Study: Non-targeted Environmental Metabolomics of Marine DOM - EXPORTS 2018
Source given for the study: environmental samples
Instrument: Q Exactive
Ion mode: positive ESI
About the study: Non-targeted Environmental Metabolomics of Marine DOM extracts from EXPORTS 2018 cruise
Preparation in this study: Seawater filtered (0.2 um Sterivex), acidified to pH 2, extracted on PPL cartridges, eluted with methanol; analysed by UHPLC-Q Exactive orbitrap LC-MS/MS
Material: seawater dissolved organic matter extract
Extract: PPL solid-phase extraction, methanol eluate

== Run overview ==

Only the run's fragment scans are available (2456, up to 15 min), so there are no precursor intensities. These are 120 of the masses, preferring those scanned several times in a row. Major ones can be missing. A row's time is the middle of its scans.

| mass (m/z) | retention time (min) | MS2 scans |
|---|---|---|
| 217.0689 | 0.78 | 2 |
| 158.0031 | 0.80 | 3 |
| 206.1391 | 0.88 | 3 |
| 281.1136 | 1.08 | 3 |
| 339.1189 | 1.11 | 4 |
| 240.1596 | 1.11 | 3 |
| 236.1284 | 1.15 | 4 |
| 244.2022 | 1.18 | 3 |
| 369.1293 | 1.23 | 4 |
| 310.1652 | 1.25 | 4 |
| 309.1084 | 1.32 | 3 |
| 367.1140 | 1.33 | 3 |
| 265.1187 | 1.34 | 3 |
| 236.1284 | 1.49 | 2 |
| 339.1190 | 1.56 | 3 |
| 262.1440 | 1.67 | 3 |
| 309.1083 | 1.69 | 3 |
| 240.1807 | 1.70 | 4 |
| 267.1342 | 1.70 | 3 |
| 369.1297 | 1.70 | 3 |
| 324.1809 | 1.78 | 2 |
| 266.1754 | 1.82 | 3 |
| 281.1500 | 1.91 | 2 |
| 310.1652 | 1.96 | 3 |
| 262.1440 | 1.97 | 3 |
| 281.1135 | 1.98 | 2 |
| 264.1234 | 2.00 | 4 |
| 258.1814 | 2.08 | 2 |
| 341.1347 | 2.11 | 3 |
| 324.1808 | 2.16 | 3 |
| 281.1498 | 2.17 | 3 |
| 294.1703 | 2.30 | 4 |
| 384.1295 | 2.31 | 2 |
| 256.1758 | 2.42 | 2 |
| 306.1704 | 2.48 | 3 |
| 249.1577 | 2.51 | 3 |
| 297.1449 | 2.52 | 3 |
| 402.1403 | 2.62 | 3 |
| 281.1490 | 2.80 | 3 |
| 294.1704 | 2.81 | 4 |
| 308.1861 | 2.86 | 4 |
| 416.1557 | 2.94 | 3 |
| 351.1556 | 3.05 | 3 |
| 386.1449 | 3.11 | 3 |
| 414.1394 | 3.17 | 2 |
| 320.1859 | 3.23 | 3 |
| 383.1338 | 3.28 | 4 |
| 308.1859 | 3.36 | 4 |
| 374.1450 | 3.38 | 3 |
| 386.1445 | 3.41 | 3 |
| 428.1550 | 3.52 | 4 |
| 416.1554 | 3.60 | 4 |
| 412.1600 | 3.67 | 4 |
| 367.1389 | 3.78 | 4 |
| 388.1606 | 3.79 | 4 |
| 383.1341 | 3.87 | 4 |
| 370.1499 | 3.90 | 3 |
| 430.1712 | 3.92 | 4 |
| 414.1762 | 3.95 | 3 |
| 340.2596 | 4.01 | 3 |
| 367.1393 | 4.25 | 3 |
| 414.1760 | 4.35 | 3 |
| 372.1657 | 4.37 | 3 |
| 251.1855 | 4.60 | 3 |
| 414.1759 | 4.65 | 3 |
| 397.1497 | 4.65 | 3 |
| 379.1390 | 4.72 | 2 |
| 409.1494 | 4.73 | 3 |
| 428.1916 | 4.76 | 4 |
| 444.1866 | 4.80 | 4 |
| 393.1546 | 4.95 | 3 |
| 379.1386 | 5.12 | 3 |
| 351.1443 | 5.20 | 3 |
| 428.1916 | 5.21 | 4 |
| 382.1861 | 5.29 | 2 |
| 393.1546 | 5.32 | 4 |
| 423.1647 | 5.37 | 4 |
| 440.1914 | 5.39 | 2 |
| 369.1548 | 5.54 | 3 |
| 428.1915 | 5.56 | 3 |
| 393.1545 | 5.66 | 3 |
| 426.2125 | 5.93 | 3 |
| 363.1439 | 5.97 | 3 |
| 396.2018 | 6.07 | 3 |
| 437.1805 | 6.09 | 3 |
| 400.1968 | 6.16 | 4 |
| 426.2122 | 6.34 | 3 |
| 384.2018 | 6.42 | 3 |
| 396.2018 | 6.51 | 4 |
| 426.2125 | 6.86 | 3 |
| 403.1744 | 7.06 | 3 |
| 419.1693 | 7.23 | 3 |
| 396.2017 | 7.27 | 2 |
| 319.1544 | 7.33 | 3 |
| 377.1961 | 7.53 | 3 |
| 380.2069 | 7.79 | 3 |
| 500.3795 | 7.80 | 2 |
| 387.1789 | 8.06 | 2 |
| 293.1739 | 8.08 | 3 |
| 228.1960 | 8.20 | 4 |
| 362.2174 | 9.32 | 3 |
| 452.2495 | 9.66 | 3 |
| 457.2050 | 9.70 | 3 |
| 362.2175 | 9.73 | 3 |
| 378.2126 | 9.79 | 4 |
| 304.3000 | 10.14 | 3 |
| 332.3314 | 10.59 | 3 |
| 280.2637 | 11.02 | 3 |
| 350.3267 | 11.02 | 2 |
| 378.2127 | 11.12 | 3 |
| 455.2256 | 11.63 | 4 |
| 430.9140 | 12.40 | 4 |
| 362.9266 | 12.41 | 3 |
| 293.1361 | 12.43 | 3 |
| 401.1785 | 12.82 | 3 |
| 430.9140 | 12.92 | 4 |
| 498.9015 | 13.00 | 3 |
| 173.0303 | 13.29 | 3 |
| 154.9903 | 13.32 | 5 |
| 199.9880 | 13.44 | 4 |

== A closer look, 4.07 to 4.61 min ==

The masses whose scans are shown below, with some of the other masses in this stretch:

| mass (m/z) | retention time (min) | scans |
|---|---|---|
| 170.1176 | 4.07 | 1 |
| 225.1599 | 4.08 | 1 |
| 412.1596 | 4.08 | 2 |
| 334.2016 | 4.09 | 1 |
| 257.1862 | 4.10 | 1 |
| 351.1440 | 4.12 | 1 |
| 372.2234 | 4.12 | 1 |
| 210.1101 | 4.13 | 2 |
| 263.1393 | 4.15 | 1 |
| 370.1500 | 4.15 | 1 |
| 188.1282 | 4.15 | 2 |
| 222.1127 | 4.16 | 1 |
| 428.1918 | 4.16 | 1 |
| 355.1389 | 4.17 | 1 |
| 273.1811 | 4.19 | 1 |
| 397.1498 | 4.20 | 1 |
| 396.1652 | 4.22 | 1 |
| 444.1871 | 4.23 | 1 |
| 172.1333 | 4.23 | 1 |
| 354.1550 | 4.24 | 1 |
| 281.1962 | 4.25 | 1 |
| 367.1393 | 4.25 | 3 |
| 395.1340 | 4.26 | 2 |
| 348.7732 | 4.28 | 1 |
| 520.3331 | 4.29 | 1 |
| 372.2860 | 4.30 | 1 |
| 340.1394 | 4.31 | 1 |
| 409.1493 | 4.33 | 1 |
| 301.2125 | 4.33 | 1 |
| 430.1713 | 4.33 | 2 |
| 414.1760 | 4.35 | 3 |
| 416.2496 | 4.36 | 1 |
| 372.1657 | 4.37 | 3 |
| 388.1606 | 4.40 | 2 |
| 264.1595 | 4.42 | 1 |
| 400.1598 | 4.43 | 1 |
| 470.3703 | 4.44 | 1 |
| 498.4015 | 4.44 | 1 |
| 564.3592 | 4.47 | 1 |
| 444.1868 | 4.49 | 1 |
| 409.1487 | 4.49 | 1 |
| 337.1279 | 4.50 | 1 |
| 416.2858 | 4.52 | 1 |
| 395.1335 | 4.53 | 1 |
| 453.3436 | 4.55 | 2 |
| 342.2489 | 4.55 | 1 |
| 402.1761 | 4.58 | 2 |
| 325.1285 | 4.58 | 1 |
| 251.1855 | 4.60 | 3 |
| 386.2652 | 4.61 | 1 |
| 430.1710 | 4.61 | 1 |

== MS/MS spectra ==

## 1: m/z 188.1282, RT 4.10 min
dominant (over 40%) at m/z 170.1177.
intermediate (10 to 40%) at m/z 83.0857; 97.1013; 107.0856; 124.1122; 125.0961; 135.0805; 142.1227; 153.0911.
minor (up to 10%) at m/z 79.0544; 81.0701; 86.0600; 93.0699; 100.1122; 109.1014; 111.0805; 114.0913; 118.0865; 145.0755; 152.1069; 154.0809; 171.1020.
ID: Assigned ions: 170.1177 C9H16NO2+, 125.0961 C8H13O+, 107.0856 C8H11+, 97.1013 C7H13+. Tentatively 9-amino-9-oxononanoic acid, NC(=O)CCCCCCCC(=O)O (C9H17NO3, [M+H]+). Likely class: Fatty Acyls.
Chance of each structure for C9H17NO3 [M+H]+:
  9-amino-9-oxononanoic acid, NC(=O)CCCCCCCC(=O)O (0.53)
  8-amino-7-oxononanoic acid, CC(N)C(=O)CCCCCC(=O)O (0.07)
  8-amino-2-methyl-8-oxooctanoic acid, CC(CCCCCC(N)=O)C(=O)O (0.05)
  none of these (0.35)

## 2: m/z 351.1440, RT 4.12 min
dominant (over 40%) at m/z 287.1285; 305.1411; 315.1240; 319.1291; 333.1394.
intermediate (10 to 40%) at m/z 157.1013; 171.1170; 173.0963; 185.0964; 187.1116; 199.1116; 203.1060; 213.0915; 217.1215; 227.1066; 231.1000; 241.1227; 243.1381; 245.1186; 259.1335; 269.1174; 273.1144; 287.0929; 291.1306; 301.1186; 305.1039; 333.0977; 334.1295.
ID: Mass differences fit 2 H2O to 315.1240, CH2O2 + H2O to 287.1285. Low-mass fragments fit 171.1170 C13H15+, 157.1013 C12H13+.

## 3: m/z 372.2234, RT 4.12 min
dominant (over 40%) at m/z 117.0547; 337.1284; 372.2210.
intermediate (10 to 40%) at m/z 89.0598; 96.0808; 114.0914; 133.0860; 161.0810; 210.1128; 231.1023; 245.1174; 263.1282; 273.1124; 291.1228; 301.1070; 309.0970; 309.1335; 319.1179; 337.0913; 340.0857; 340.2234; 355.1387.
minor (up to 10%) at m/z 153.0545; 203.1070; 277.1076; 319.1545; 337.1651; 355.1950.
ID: C15H34NO9+; most likely C15H30O9 as [M+NH4]+. No structure assigned.

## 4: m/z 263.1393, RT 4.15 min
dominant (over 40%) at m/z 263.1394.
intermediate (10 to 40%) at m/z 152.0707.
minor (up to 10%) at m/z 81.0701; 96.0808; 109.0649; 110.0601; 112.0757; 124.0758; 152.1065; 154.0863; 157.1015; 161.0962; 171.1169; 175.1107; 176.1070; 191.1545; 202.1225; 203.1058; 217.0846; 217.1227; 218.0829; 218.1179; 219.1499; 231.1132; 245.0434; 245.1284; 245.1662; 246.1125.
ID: Best ion formula, uncertain: C14H19N2O3+. This scan alone may not settle the call.

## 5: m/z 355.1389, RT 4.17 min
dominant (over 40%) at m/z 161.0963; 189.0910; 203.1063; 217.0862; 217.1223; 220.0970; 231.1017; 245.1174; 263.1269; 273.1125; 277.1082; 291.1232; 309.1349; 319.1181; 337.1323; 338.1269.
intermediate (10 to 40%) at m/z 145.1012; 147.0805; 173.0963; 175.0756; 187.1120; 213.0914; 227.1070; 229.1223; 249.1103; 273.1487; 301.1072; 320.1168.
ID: Peaks explained: 319.1181 C17H19O6+, 291.1232 C16H19O5+, 273.1125 C16H17O4+. C17H23O8+; most likely C17H22O8 as [M+H]+. No structure assigned.

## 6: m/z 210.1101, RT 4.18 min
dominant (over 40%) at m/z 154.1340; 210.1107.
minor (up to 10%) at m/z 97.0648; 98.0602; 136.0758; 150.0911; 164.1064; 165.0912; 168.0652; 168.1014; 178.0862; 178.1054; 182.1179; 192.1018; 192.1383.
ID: Appears at about the same time as scan 1, and together they fit one molecule, C9H17NO3, as [M+H]+ there and [M+Na]+ here. That would make the ion C9H17NNaO3+.

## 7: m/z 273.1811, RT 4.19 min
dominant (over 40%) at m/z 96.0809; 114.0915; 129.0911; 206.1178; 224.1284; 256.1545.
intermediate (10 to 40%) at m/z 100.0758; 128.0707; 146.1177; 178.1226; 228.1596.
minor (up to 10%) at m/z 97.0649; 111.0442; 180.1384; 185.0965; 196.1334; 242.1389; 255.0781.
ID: Fragments: 256.1545 C13H22NO4+, 224.1284 C12H18NO3+, 206.1178 C12H16NO2+, 129.0911 C7H13O2+, 114.0915 C6H12NO+, 96.0809 C6H10N+. C13H25N2O4+; most likely C13H24N2O4 as [M+H]+. No structure assigned. Likely class: Fatty Acyls.
Chance of each structure for C13H24N2O4 [M+H]+:
  COC(=O)CCCCCNC(=O)CCCCC(N)=O (in silico) (0.19)
  none of these (0.81)

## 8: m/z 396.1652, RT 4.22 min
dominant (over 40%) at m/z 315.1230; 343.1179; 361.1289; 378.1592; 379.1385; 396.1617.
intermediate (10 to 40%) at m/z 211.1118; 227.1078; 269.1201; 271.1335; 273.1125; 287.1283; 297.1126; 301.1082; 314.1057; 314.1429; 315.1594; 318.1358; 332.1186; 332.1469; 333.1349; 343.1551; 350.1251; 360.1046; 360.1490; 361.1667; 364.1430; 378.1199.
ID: Mass differences fit NH3 to 379.1385, H2O + NH3 to 361.1289.

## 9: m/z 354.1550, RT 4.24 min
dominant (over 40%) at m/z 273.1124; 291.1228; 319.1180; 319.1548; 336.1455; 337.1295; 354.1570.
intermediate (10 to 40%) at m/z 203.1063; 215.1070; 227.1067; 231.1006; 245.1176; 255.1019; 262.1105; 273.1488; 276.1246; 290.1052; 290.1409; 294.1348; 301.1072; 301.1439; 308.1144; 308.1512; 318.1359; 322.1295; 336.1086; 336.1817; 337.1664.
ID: Assigned ions: 322.1295 C16H20NO6+, 319.1180 C17H19O6+, 301.1072 C17H17O5+, 291.1228 C16H19O5+, 273.1124 C16H17O4+, 245.1176 C15H17O3+. Composition C17H24NO7+; not identified further.

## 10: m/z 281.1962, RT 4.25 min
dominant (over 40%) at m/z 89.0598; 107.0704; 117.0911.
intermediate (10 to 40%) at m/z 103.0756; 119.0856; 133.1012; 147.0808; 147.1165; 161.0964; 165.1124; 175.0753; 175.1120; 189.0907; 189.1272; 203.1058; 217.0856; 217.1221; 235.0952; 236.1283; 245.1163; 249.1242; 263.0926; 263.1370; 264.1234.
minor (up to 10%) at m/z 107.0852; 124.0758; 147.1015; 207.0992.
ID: Candidate ion formulas, none certain: C13H29O6+ 0.40. Low-mass fragments fit 165.1124 C7H17O4+, 117.0911 C6H13O2+, 107.0704 C4H11O3+, 103.0756 C5H11O2+, 89.0598 C4H9O2+. Possible markers: 89.0598 (polyethylene glycol unit).

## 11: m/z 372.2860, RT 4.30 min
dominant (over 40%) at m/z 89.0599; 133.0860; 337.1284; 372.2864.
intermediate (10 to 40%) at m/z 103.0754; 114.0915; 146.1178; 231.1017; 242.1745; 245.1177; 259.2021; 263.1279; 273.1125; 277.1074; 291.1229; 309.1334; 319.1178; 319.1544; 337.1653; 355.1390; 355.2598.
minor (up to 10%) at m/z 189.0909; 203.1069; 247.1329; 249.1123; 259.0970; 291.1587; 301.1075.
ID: Peaks explained: 259.2021 C13H27N2O3+, 242.1745 C13H24NO3+, 146.1178 C7H16NO2+, 114.0915 C6H12NO+. C19H38N3O4+; most likely C19H37N3O4 as [M+H]+. No structure assigned.
Chance of each structure for C19H37N3O4 [M+H]+:
  COC(=O)CCCCCNC(=O)CCCCCNC(=O)CCCCCN (in silico) (0.16)
  none of these (0.84)

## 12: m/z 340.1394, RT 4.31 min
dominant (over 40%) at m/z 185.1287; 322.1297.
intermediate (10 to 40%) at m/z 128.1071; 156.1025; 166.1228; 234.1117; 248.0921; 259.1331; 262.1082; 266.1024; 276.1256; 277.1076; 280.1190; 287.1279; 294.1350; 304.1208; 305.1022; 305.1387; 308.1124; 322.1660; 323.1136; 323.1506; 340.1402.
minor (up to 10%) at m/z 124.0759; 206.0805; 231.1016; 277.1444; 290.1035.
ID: Peaks explained: 323.1136 C16H19O7+, 322.1297 C16H20NO6+, 305.1022 C16H17O6+, 266.1024 C13H16NO5+. Composition C16H22NO7+; not identified further.

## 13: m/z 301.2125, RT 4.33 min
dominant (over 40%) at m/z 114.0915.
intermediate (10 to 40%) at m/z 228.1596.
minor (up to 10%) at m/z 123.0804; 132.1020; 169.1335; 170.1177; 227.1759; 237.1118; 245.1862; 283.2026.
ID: C15H29N2O4+; most likely C15H28N2O4 as [M+H]+. No structure assigned. Likely class: Fatty Acyls.
Chance of each structure for C15H28N2O4 [M+H]+:
  CCC(=O)NCCCCCC(=O)NCCCCCC(=O)O (in silico) (0.22)
  none of these (0.78)

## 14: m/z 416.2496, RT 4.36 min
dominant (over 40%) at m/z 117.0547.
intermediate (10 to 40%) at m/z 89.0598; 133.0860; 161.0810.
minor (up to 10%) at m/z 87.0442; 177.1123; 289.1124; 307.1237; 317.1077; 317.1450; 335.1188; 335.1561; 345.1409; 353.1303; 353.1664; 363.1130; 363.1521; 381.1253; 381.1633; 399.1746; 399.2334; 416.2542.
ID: Elutes with scan 11, and the two masses fit one molecule, C19H37N3O4, as [M+H]+ there and [M+2Na-H]+ here. Without that clue: Peaks explained: 177.1123 C8H17O4+, 161.0810 C7H13O4+, 133.0860 C6H13O3+, 117.0547 C5H9O3+, 89.0598 C4H9O2+. Tentatively COC(=O)COCCOCCOCCOCCOCCOCCOCCO or a related isomer (C17H34O10, [M+NH4]+). Likely class: Carboxylic acids and derivatives.
Chance of each structure for C17H34O10 [M+NH4]+:
  COC(=O)COCCOCCOCCOCCOCCOCCOCCO (0.38)
  none of these (0.62)

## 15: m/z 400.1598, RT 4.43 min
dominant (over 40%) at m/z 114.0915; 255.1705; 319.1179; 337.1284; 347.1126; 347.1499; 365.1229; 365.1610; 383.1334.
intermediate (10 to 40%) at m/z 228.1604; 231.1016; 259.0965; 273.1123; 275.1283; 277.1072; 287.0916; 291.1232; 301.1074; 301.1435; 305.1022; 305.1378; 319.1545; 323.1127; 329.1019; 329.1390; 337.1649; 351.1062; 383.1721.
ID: Assigned product ions: 383.1334 C18H23O9+, 365.1229 C18H21O8+, 347.1126 C18H19O7+, 337.1284 C17H21O7+, 319.1179 C17H19O6+, 301.1074 C17H17O5+. Composition C18H26NO9+; not identified further.

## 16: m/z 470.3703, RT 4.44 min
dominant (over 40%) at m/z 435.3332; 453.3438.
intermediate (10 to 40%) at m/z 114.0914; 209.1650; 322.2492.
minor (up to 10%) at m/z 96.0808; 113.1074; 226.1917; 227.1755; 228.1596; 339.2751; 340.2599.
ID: Tentatively O=C1CCCCCNC(=O)CCCCCNC(=O)CCCCCNC(=O)CCCCCN1 (C24H44N4O4, [M+NH4]+). Likely class: Lactams.
Chance of each structure for C24H44N4O4 [M+NH4]+:
  O=C1CCCCCNC(=O)CCCCCNC(=O)CCCCCNC(=O)CCCCCN1 (0.63)
  none of these (0.37)

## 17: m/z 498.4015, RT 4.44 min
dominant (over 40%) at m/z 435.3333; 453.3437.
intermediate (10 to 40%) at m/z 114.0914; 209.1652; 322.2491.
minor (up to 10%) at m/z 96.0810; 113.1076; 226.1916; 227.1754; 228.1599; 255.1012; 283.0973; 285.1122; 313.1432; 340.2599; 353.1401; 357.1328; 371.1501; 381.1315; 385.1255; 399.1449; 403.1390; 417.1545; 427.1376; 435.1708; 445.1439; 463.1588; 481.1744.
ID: Mass differences fit C2H7N to 453.3437. Low-mass fragments fit 114.0914 C6H12NO+.

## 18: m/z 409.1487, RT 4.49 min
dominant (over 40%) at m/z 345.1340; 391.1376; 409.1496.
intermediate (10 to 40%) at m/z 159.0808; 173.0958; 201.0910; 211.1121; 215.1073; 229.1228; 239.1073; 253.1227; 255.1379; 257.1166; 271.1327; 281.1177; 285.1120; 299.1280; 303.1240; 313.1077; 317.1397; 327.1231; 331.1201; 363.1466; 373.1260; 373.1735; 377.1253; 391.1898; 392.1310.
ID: Composition C20H25O9+; not identified further.

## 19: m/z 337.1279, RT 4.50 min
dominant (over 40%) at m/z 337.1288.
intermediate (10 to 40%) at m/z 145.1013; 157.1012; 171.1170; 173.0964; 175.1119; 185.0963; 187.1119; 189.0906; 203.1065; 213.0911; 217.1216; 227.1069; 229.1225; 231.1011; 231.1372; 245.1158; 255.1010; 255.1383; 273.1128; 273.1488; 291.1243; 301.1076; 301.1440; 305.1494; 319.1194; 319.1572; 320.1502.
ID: Composition C17H21O7+; not identified further.

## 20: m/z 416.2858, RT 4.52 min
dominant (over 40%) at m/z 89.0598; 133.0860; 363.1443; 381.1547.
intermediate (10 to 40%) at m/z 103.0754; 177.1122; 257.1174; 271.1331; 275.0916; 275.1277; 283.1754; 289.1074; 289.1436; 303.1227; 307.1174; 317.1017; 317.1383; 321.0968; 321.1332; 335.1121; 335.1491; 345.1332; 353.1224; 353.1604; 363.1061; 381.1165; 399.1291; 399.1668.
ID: C18H42NO9+; most likely C18H38O9 as [M+NH4]+. No structure assigned. Some main peaks are unassigned, so the spectrum may be mixed.

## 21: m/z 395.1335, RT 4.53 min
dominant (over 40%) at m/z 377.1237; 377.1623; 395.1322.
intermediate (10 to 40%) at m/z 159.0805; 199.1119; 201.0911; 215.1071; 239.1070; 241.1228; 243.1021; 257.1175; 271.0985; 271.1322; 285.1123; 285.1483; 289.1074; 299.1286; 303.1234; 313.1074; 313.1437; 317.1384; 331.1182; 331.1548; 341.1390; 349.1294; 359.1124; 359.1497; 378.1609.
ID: Fragment formulas: 377.1237 C19H21O8+, 349.1294 C18H21O7+, 331.1182 C18H19O6+, 313.1074 C18H17O5+, 271.1322 C17H19O3+, 243.1021 C15H15O3+. C19H23O9+; most likely C19H22O9 as [M+H]+. No structure assigned.

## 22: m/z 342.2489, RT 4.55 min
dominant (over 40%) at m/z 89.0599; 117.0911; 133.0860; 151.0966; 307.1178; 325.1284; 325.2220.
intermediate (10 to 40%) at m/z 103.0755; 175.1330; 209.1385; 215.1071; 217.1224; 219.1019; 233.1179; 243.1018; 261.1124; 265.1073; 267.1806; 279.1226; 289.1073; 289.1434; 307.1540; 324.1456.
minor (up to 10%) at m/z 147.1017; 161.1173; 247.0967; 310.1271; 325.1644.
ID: Fragment formulas: 151.0966 C6H15O4+, 117.0911 C6H13O2+, 89.0599 C4H9O2+. Best ion formula, uncertain: C15H36NO7+.

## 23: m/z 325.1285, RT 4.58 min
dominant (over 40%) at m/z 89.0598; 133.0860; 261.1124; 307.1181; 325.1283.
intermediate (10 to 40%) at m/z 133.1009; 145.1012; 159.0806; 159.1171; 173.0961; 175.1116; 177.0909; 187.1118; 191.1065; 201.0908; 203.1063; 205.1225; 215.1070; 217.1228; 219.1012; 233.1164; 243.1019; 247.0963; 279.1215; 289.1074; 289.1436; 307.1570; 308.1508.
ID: Fragments: 133.0860 C6H13O3+, 89.0598 C4H9O2+. Composition C16H21O7+; not identified further.

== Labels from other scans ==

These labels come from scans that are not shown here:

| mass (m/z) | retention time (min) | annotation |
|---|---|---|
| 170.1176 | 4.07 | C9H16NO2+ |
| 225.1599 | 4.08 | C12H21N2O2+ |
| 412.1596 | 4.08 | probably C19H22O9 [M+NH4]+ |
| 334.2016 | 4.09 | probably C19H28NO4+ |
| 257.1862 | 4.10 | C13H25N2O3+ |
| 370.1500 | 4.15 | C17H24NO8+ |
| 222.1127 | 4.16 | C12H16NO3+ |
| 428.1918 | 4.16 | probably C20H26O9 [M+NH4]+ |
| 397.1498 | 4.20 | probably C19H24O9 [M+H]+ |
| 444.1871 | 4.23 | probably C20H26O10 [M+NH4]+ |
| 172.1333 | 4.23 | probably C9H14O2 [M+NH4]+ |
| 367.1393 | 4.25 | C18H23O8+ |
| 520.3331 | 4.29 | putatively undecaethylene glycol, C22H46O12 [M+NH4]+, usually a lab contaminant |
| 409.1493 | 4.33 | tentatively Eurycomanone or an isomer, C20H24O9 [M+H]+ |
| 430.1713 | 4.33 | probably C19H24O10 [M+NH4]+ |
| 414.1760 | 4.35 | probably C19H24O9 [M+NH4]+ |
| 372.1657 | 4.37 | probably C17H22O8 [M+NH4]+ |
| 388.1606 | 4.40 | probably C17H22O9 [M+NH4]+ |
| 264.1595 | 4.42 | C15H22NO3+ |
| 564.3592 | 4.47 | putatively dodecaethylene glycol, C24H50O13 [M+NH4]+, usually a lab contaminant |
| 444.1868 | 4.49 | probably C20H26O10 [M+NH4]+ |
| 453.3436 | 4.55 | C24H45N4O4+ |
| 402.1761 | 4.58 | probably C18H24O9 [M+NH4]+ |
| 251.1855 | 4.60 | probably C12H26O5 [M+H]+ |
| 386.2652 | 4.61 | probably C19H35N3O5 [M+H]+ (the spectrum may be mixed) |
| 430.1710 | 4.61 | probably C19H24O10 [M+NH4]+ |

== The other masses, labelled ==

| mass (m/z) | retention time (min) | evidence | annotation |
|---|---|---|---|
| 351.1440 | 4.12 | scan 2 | no label |
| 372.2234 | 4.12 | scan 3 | probably C15H30O9 [M+NH4]+ |
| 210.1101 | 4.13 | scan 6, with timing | probably [M+Na]+ of the molecule that gives 188.1282 (tentatively 9-amino-9-oxononanoic acid) |
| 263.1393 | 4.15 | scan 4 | tentatively C14H19N2O3+ |
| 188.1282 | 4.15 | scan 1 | tentatively 9-amino-9-oxononanoic acid, C9H17NO3 [M+H]+ |
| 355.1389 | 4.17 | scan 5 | probably C17H22O8 [M+H]+ |
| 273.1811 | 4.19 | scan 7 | probably C13H24N2O4 [M+H]+ |
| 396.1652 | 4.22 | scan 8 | no label |
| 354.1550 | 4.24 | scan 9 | C17H24NO7+ |
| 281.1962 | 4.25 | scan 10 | no label |
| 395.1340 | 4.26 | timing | probably [M+H-H2O]+ of the molecule that gives 430.1713 (C19H24O10) |
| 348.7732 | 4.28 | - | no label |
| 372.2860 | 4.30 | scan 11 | probably C19H37N3O4 [M+H]+ |
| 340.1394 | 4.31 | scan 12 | probably C16H22NO7+ |
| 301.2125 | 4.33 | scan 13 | probably C15H28N2O4 [M+H]+ |
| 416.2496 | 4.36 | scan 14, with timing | tentatively COC(=O)COCCOCCOCCOCCOCCOCCOCCO or an isomer, C17H34O10 [M+NH4]+, usually a lab contaminant, though it may just be [M+2Na-H]+ of the molecule that gives 372.2860 (C19H37N3O4) |
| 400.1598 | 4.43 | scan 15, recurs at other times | C18H26NO9+ (perhaps background, or a peak's tail) |
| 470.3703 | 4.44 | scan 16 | tentatively O=C1CCCCCNC(=O)CCCCCNC(=O)CCCCCNC(=O)CCCCCN1, C24H44N4O4 [M+NH4]+, usually a lab contaminant |
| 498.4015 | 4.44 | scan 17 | no label |
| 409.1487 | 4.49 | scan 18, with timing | probably [M+H-H2O]+ of the molecule that gives 444.1868 (C20H26O10) |
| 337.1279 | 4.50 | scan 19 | C17H21O7+ |
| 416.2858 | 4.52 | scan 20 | probably C18H38O9 [M+NH4]+ (the spectrum may be mixed) |
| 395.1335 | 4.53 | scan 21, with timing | probably [M+H-H2O]+ of the molecule that gives 430.1710 (C19H24O10) |
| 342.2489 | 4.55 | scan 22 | tentatively C15H36NO7+ |
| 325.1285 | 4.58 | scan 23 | C16H21O7+ |

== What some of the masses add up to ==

- At 4.15 min, 2 masses probably come from one molecule, tentatively 9-amino-9-oxononanoic acid (C9H17NO3): 188.1282 [M+H]+ and 210.1101 [M+Na]+.
- At 4.33 min, 2 masses probably come from one molecule, C19H24O10: 430.1713 [M+NH4]+ and 395.1340 [M+H-H2O]+.
- At 4.49 min, 2 masses probably come from one molecule, C20H26O10: 444.1868 [M+NH4]+ and 409.1487 [M+H-H2O]+.
- At 4.61 min, 2 masses probably come from one molecule, C19H24O10: 430.1710 [M+NH4]+ and 395.1335 [M+H-H2O]+.